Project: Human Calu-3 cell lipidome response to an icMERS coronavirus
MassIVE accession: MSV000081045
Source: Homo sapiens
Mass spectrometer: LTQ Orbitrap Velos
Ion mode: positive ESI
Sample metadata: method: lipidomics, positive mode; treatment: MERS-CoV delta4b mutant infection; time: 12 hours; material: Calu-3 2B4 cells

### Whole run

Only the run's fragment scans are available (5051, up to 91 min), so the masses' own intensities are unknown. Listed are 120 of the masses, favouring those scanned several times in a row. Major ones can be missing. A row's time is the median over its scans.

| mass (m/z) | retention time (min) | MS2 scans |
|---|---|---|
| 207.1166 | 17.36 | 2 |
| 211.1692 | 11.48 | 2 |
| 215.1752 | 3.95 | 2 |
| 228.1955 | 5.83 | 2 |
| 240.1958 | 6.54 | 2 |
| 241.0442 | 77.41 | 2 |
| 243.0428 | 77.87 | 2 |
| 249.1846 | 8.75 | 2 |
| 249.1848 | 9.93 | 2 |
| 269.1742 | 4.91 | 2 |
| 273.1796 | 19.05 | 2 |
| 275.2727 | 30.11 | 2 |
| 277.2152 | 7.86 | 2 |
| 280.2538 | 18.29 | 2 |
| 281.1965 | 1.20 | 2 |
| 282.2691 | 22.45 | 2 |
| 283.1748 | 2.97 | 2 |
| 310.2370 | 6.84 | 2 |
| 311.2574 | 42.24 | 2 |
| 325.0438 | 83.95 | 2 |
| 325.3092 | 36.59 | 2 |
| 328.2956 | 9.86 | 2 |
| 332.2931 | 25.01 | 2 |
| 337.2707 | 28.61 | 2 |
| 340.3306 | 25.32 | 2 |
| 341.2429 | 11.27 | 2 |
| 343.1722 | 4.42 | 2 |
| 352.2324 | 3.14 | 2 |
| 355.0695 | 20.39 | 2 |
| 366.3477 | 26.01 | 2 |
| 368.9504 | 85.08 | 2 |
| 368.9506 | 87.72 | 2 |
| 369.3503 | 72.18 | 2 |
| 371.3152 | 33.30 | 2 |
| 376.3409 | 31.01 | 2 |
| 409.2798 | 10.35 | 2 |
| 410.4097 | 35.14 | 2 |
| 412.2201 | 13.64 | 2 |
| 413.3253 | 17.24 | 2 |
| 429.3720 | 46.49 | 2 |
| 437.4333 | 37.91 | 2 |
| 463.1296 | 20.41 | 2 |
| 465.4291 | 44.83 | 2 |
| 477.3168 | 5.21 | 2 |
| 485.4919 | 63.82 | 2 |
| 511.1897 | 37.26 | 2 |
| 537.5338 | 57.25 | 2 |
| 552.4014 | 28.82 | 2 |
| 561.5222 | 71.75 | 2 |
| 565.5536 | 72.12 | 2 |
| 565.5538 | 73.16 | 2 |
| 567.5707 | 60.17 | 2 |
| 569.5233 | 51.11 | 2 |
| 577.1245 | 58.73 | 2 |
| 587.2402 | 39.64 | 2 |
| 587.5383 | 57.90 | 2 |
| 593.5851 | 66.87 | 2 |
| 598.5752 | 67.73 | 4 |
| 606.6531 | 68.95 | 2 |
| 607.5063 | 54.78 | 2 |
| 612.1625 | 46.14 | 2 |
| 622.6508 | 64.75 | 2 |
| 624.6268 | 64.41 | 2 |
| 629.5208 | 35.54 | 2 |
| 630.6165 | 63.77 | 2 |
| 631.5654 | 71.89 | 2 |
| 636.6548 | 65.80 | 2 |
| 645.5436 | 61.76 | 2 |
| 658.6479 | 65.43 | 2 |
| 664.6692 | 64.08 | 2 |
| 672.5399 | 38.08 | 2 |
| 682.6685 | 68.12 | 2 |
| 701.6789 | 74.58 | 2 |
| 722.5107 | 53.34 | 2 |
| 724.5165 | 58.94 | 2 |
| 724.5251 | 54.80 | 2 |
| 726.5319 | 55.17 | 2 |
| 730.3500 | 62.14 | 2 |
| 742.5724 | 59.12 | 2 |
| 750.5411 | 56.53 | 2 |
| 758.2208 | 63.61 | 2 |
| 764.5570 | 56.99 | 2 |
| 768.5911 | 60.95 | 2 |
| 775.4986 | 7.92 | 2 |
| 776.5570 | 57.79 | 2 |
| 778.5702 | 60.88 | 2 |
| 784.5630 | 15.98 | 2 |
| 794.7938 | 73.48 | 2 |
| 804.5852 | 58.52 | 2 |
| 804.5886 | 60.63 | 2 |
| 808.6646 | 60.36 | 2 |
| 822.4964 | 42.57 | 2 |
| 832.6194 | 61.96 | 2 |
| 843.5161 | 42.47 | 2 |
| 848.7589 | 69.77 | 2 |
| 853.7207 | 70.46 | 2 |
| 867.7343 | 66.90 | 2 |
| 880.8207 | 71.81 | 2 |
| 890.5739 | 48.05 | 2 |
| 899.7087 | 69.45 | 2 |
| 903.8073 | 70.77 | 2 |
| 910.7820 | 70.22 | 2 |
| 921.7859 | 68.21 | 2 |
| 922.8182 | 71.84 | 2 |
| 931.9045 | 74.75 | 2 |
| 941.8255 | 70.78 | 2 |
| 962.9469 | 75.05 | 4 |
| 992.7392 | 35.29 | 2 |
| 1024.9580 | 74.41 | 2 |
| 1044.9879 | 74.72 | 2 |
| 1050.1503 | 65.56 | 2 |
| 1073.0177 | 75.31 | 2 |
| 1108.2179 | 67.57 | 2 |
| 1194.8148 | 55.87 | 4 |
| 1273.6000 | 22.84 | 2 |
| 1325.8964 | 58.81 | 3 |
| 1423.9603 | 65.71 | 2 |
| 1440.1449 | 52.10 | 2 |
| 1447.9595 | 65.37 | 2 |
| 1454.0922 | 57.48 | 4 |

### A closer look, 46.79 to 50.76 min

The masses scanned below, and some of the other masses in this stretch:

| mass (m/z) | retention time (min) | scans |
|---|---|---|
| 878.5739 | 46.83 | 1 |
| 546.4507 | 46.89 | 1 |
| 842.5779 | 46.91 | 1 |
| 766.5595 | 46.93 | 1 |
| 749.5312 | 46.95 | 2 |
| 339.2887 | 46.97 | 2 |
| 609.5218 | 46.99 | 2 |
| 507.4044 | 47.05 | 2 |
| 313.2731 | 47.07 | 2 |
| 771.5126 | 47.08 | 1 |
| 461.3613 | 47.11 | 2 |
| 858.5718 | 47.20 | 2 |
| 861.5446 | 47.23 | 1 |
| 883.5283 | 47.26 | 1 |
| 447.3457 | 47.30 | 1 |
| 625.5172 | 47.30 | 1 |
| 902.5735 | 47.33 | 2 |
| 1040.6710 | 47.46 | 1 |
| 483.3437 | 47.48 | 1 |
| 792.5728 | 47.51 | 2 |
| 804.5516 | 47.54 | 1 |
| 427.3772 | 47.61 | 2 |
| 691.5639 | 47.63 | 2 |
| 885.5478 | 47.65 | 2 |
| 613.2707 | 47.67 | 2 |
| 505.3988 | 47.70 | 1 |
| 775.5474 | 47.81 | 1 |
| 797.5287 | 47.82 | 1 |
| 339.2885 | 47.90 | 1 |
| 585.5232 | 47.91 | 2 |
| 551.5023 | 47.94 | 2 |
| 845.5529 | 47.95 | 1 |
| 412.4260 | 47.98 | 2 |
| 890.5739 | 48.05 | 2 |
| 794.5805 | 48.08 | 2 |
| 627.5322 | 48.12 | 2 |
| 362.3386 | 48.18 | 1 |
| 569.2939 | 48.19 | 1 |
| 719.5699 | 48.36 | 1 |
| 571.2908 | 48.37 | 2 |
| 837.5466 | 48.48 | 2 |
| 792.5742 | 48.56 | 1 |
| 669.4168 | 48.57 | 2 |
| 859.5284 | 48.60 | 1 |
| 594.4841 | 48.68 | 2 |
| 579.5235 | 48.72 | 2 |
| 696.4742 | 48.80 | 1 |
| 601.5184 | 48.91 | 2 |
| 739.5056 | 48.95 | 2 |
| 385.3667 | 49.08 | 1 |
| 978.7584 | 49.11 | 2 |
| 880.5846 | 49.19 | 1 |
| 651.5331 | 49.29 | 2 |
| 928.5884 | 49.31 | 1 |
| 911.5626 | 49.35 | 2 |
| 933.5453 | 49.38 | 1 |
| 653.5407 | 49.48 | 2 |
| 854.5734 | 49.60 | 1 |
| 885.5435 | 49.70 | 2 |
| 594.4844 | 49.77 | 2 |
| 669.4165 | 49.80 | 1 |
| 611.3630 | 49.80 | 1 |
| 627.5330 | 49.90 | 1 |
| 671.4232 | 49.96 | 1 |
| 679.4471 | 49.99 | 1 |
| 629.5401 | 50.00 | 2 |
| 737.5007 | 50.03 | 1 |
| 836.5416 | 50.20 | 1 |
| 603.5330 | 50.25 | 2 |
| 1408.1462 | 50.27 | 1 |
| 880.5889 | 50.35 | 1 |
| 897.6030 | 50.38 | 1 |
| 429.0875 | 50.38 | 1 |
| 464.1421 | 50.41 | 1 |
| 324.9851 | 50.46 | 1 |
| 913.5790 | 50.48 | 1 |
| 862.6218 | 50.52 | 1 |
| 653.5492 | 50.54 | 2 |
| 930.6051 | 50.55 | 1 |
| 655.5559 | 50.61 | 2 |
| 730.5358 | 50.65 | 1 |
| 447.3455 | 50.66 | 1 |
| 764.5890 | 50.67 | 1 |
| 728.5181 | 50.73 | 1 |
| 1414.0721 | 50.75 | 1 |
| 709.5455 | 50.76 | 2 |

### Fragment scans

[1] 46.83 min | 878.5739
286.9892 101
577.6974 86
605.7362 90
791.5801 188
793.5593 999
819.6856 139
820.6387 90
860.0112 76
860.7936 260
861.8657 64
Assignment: Tentative composition C45H85NO13P+.
Peak assignments:
793.5593 C42H82O11P+
791.5801 C43H84O10P+

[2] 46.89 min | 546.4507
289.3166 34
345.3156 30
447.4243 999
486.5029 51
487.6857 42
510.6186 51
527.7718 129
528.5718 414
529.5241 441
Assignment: Tentative composition C34H60NO4+. This scan alone may not settle the call.

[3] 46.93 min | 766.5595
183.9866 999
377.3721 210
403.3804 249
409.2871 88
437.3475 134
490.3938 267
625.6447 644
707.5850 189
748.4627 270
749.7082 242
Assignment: Tentative composition C40H81NO10P+. This scan alone may not settle the call.

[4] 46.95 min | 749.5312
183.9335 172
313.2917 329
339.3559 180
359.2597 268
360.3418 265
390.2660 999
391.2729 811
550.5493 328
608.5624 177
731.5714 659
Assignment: Tentative composition C40H78O10P+. This scan alone may not settle the call.

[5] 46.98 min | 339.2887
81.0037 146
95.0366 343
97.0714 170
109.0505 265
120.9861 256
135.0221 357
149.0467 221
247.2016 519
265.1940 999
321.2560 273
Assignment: The ion is C21H39O3+. This scan alone may not settle the call. Some main peaks are unassigned, so the spectrum may be mixed.

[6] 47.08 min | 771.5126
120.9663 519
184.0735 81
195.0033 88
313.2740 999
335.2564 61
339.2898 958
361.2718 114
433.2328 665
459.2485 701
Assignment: Tentative composition C40H77NaO10P+.
Peak assignments:
459.2485 C21H41NaO7P+
433.2328 C19H39NaO7P+
361.2718 C21H38NaO3+
339.2898 C21H39O3+
335.2564 C19H36NaO3+
313.2740 C19H37O3+
195.0033 C3H9NaO6P+

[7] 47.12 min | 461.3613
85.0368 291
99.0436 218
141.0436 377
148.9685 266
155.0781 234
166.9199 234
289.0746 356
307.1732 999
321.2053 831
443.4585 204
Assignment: The ion is C29H49O4+. This scan alone may not settle the call. Some main peaks are unassigned, so the spectrum may be mixed.

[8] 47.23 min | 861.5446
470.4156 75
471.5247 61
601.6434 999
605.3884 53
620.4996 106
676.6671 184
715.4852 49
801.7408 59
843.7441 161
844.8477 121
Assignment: Tentative composition C45H82O13P+. This ion alone may not settle the call. Some main peaks are unassigned, so the spectrum may be mixed.

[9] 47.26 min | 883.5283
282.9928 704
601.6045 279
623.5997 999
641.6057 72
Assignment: C45H81NaO13P+; most likely C45H81O13P as [M+Na]+. No structure assigned. Likely class: Glycerophospholipids. This scan alone may not settle the call.
Peak assignments:
623.5997 C40H79O4+

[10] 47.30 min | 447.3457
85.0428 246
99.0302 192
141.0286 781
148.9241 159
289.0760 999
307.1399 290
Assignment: Tentative composition C28H47O4+. This scan alone may not settle the call. Some main peaks are unassigned, so the spectrum may be mixed.

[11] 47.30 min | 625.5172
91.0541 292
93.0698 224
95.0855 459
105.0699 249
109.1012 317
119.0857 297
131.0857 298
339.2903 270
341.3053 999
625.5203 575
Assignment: Tentative composition C41H69O4+.
Peak assignments:
625.5203 precursor
341.3053 C21H41O3+
339.2903 C21H39O3+
131.0857 C10H11+
119.0857 C9H11+
109.1012 C8H13+
105.0699 C8H9+
95.0855 C7H11+
93.0698 C7H9+
91.0541 C7H7+

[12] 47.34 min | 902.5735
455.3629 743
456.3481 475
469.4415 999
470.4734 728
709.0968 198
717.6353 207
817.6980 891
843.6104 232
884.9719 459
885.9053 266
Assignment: Tentative composition C47H85NO13P+. This scan alone may not settle the call.
Peak assignments:
470.4734 C33H60N+
469.4415 C33H57O+
456.3481 C29H46NO3+

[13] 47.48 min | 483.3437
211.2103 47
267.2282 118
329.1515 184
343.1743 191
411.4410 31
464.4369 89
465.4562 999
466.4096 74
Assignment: The ion is C29H48NaO4+. This scan alone may not settle the call. Some main peaks are unassigned, so the spectrum may be mixed.

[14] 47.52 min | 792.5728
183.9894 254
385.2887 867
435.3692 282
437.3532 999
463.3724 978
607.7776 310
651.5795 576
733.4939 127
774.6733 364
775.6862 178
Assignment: Tentative composition C42H83NO10P+.

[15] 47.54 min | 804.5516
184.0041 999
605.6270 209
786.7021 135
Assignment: Tentative composition C46H79NO8P+.

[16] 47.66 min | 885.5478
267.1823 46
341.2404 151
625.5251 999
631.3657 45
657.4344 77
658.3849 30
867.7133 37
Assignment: Tentative composition C47H82O13P+.

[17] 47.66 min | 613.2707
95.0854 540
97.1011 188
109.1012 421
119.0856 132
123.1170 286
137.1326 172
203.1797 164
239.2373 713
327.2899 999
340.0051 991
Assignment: Low-mass fragments fit 137.1326 C10H17+, 123.1170 C9H15+, 119.0856 C9H11+, 109.1012 C8H13+, 97.1011 C7H13+, 95.0854 C7H11+. Formula candidates: C27H41N4O12+, score 0.16. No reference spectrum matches.

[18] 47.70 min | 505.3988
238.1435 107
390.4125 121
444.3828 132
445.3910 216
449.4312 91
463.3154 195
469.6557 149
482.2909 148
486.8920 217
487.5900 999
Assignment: Tentative composition C30H53N2O4+. This scan alone may not settle the call.

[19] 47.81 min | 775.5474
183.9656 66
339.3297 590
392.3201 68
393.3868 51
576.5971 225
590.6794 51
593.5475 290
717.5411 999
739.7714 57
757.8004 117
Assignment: Tentative composition C42H80O10P+. This scan alone may not settle the call.

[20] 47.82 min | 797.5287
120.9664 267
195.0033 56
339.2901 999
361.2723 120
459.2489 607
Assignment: Tentative composition C42H79NaO10P+.
Peak assignments:
459.2489 C21H41NaO7P+
361.2723 C21H38NaO3+
339.2901 C21H39O3+
195.0033 C3H9NaO6P+

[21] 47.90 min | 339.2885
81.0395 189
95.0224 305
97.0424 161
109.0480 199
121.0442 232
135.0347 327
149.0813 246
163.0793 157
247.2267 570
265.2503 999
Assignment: Tentative composition C21H39O3+. This scan alone may not settle the call. Some main peaks are unassigned, so the spectrum may be mixed.

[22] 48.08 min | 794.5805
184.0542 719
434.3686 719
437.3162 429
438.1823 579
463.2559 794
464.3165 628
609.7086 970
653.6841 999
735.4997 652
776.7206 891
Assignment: Tentative composition C42H83NO10P+. What was isolated is the M+2 isotope of that ion.

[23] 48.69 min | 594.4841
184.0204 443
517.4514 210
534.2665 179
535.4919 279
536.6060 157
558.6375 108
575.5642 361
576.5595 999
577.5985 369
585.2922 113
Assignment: The ion is C32H69NO6P+. This scan alone may not settle the call.

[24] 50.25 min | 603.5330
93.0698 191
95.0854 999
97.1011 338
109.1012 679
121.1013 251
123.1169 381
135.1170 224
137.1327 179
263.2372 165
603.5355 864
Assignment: C39H71O4+; most likely C39H72O5 as [M+H-H2O]+. No structure assigned. Likely class: Glycerolipids.
Peak assignments:
603.5355 precursor
263.2372 C18H31O+
137.1327 C10H17+
135.1170 C10H15+
123.1169 C9H15+
121.1013 C9H13+
109.1012 C8H13+
97.1011 C7H13+
95.0854 C7H11+
93.0698 C7H9+

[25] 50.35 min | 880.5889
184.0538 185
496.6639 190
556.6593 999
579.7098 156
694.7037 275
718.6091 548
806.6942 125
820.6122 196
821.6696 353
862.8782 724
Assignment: Tentative composition C45H87NO13P+. Some main peaks are unassigned, so the spectrum may be mixed.

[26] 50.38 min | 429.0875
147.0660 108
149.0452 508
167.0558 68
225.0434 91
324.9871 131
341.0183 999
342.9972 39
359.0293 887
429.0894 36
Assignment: Reads as siloxane background ion.

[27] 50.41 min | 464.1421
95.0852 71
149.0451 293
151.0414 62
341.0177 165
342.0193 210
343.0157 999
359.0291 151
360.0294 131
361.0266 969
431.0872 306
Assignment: Low-mass fragments fit 149.0451 C5H9O5+, 95.0852 C7H11+. Formula: undetermined. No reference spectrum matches.

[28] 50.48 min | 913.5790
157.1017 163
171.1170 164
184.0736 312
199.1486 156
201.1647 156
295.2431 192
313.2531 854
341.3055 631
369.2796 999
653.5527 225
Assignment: Low-mass fragments fit 171.1170 C13H15+, 157.1017 C12H13+. Formula: undetermined. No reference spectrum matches.

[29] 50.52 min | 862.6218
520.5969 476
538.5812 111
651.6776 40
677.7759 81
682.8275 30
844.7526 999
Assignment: The ion is C46H88NO13+. This scan alone may not settle the call. Some main peaks are unassigned, so the spectrum may be mixed.

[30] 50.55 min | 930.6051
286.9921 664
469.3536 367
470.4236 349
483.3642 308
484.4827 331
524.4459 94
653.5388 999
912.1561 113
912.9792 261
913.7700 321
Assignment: Tentative composition C49H89NO13P+.
Peak assignments:
483.3642 C35H47O+
469.3536 C27H49O6+
286.9921 C9H5NO10+•

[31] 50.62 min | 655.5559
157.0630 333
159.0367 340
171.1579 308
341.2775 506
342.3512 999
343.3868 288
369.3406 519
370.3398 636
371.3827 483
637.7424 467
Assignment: Tentative composition C43H73O4+. What was isolated is the M+2 isotope of that ion.

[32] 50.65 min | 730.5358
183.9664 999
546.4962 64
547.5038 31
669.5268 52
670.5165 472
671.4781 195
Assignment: Tentative composition C40H77NO8P+. This scan alone may not settle the call. Some main peaks are unassigned, so the spectrum may be mixed.

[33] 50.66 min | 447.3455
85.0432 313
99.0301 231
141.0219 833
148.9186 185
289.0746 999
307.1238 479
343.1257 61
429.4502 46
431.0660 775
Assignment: Tentative composition C28H47O4+. This scan alone may not settle the call. Some main peaks are unassigned, so the spectrum may be mixed.

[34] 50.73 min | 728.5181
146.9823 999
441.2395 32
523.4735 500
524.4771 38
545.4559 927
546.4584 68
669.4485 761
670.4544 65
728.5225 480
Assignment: C38H76NNaO8P+; most likely C38H76NO8P as [M+Na]+. No structure assigned. Likely class: Glycerophospholipids.
Peak assignments:
728.5225 precursor
669.4485 C35H67NaO8P+
523.4735 C33H63O4+
146.9823 C2H5NaO4P+

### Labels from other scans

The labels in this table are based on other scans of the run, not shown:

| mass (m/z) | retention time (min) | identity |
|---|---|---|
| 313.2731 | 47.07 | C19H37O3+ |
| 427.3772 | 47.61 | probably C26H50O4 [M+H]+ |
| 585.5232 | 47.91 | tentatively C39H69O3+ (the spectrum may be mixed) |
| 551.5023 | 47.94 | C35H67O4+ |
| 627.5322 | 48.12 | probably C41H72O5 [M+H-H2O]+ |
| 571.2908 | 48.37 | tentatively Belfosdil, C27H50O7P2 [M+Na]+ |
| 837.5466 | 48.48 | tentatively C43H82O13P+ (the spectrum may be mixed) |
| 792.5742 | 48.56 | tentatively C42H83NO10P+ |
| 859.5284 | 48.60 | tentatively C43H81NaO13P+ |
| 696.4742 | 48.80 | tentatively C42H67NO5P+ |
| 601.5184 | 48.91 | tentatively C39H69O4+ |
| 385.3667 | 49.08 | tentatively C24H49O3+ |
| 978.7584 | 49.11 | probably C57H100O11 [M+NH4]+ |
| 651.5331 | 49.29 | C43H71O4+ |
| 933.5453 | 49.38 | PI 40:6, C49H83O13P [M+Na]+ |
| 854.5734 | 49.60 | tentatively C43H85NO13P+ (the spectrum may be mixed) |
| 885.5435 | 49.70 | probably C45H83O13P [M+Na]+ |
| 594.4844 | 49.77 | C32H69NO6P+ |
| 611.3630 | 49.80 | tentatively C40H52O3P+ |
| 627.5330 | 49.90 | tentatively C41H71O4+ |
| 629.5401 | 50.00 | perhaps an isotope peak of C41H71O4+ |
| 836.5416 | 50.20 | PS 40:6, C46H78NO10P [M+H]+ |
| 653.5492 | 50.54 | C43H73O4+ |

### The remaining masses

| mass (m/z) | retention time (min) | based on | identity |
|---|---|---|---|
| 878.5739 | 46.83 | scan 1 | tentatively C45H85NO13P+ |
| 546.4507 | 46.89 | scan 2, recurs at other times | tentatively C34H60NO4+ (perhaps background, or a peak's tail) |
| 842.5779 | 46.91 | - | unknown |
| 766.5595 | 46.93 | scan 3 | tentatively C40H81NO10P+ |
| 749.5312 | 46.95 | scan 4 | tentatively C40H78O10P+ |
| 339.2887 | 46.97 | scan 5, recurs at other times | probably C21H39O3+ (the spectrum may be mixed) (perhaps background, or a peak's tail) |
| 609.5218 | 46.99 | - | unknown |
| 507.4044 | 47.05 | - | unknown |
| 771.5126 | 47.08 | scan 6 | tentatively C40H77NaO10P+ |
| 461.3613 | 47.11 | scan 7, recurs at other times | probably C29H49O4+ (the spectrum may be mixed) (perhaps background, or a peak's tail) |
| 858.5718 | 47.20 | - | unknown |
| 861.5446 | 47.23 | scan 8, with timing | probably [M+H]+ of the molecule that gives 883.5283 (C45H81O13P) |
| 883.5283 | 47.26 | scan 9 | probably C45H81O13P [M+Na]+ |
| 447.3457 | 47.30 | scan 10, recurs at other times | tentatively C28H47O4+ (the spectrum may be mixed) (perhaps background, or a peak's tail) |
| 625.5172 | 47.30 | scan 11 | tentatively C41H69O4+ |
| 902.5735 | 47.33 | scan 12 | tentatively C47H85NO13P+ |
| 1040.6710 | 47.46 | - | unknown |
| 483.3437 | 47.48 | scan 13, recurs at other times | probably C29H48NaO4+ (the spectrum may be mixed) (perhaps background, or a peak's tail) |
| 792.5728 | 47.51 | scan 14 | tentatively C42H83NO10P+ |
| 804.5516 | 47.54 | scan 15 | tentatively C46H79NO8P+ |
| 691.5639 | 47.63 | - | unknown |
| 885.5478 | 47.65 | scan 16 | tentatively C47H82O13P+ |
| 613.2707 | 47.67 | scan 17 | unknown |
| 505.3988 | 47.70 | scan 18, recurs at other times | tentatively C30H53N2O4+ (perhaps background, or a peak's tail) |
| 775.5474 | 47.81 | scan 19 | tentatively C42H80O10P+ |
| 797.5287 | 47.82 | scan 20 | tentatively C42H79NaO10P+ |
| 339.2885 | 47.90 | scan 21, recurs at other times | tentatively C21H39O3+ (the spectrum may be mixed) (perhaps background, or a peak's tail) |
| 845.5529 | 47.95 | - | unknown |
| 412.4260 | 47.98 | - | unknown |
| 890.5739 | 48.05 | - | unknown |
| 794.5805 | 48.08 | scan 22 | perhaps an isotope peak of C42H83NO10P+ |
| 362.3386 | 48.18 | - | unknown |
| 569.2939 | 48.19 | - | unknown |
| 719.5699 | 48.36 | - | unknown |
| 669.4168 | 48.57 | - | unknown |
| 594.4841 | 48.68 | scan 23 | probably C32H69NO6P+ |
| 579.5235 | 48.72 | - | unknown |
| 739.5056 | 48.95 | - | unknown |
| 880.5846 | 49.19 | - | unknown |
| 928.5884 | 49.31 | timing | probably [M+NH4]+ of the molecule that gives 933.5453 (PI 40:6) |
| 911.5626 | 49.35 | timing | probably [M+H]+ of the molecule that gives 933.5453 (PI 40:6) |
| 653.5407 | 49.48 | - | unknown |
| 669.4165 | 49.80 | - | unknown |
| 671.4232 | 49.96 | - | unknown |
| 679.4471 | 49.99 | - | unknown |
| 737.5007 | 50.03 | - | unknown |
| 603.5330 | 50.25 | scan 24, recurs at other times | probably C39H72O5 [M+H-H2O]+ (perhaps background, or a peak's tail) |
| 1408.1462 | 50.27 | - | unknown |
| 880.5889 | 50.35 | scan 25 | tentatively C45H87NO13P+ (the spectrum may be mixed) |
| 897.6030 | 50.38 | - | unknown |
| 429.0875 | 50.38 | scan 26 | probably a siloxane background ion |
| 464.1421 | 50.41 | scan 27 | unknown |
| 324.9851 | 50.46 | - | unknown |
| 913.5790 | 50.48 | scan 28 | unknown |
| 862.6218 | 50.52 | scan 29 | probably C46H88NO13+ (the spectrum may be mixed) |
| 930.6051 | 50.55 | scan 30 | tentatively C49H89NO13P+ |
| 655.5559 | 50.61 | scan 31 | perhaps an isotope peak of C43H73O4+ |
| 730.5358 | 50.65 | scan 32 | tentatively C40H77NO8P+ (the spectrum may be mixed) |
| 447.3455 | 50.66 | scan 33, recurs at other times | tentatively C28H47O4+ (the spectrum may be mixed) (perhaps background, or a peak's tail) |
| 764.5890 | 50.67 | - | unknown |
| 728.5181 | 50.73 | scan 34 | probably C38H76NO8P [M+Na]+ |
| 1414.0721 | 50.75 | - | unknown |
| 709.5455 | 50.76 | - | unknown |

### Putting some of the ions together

- At 47.26 min, 2 masses probably come from one molecule, C45H81O13P: 883.5283 [M+Na]+ and 861.5446 [M+H]+.
- At 49.38 min, 3 masses probably come from one molecule, PI 40:6 (C49H83O13P): 933.5453 [M+Na]+, 911.5626 [M+H]+ and 928.5884 [M+NH4]+.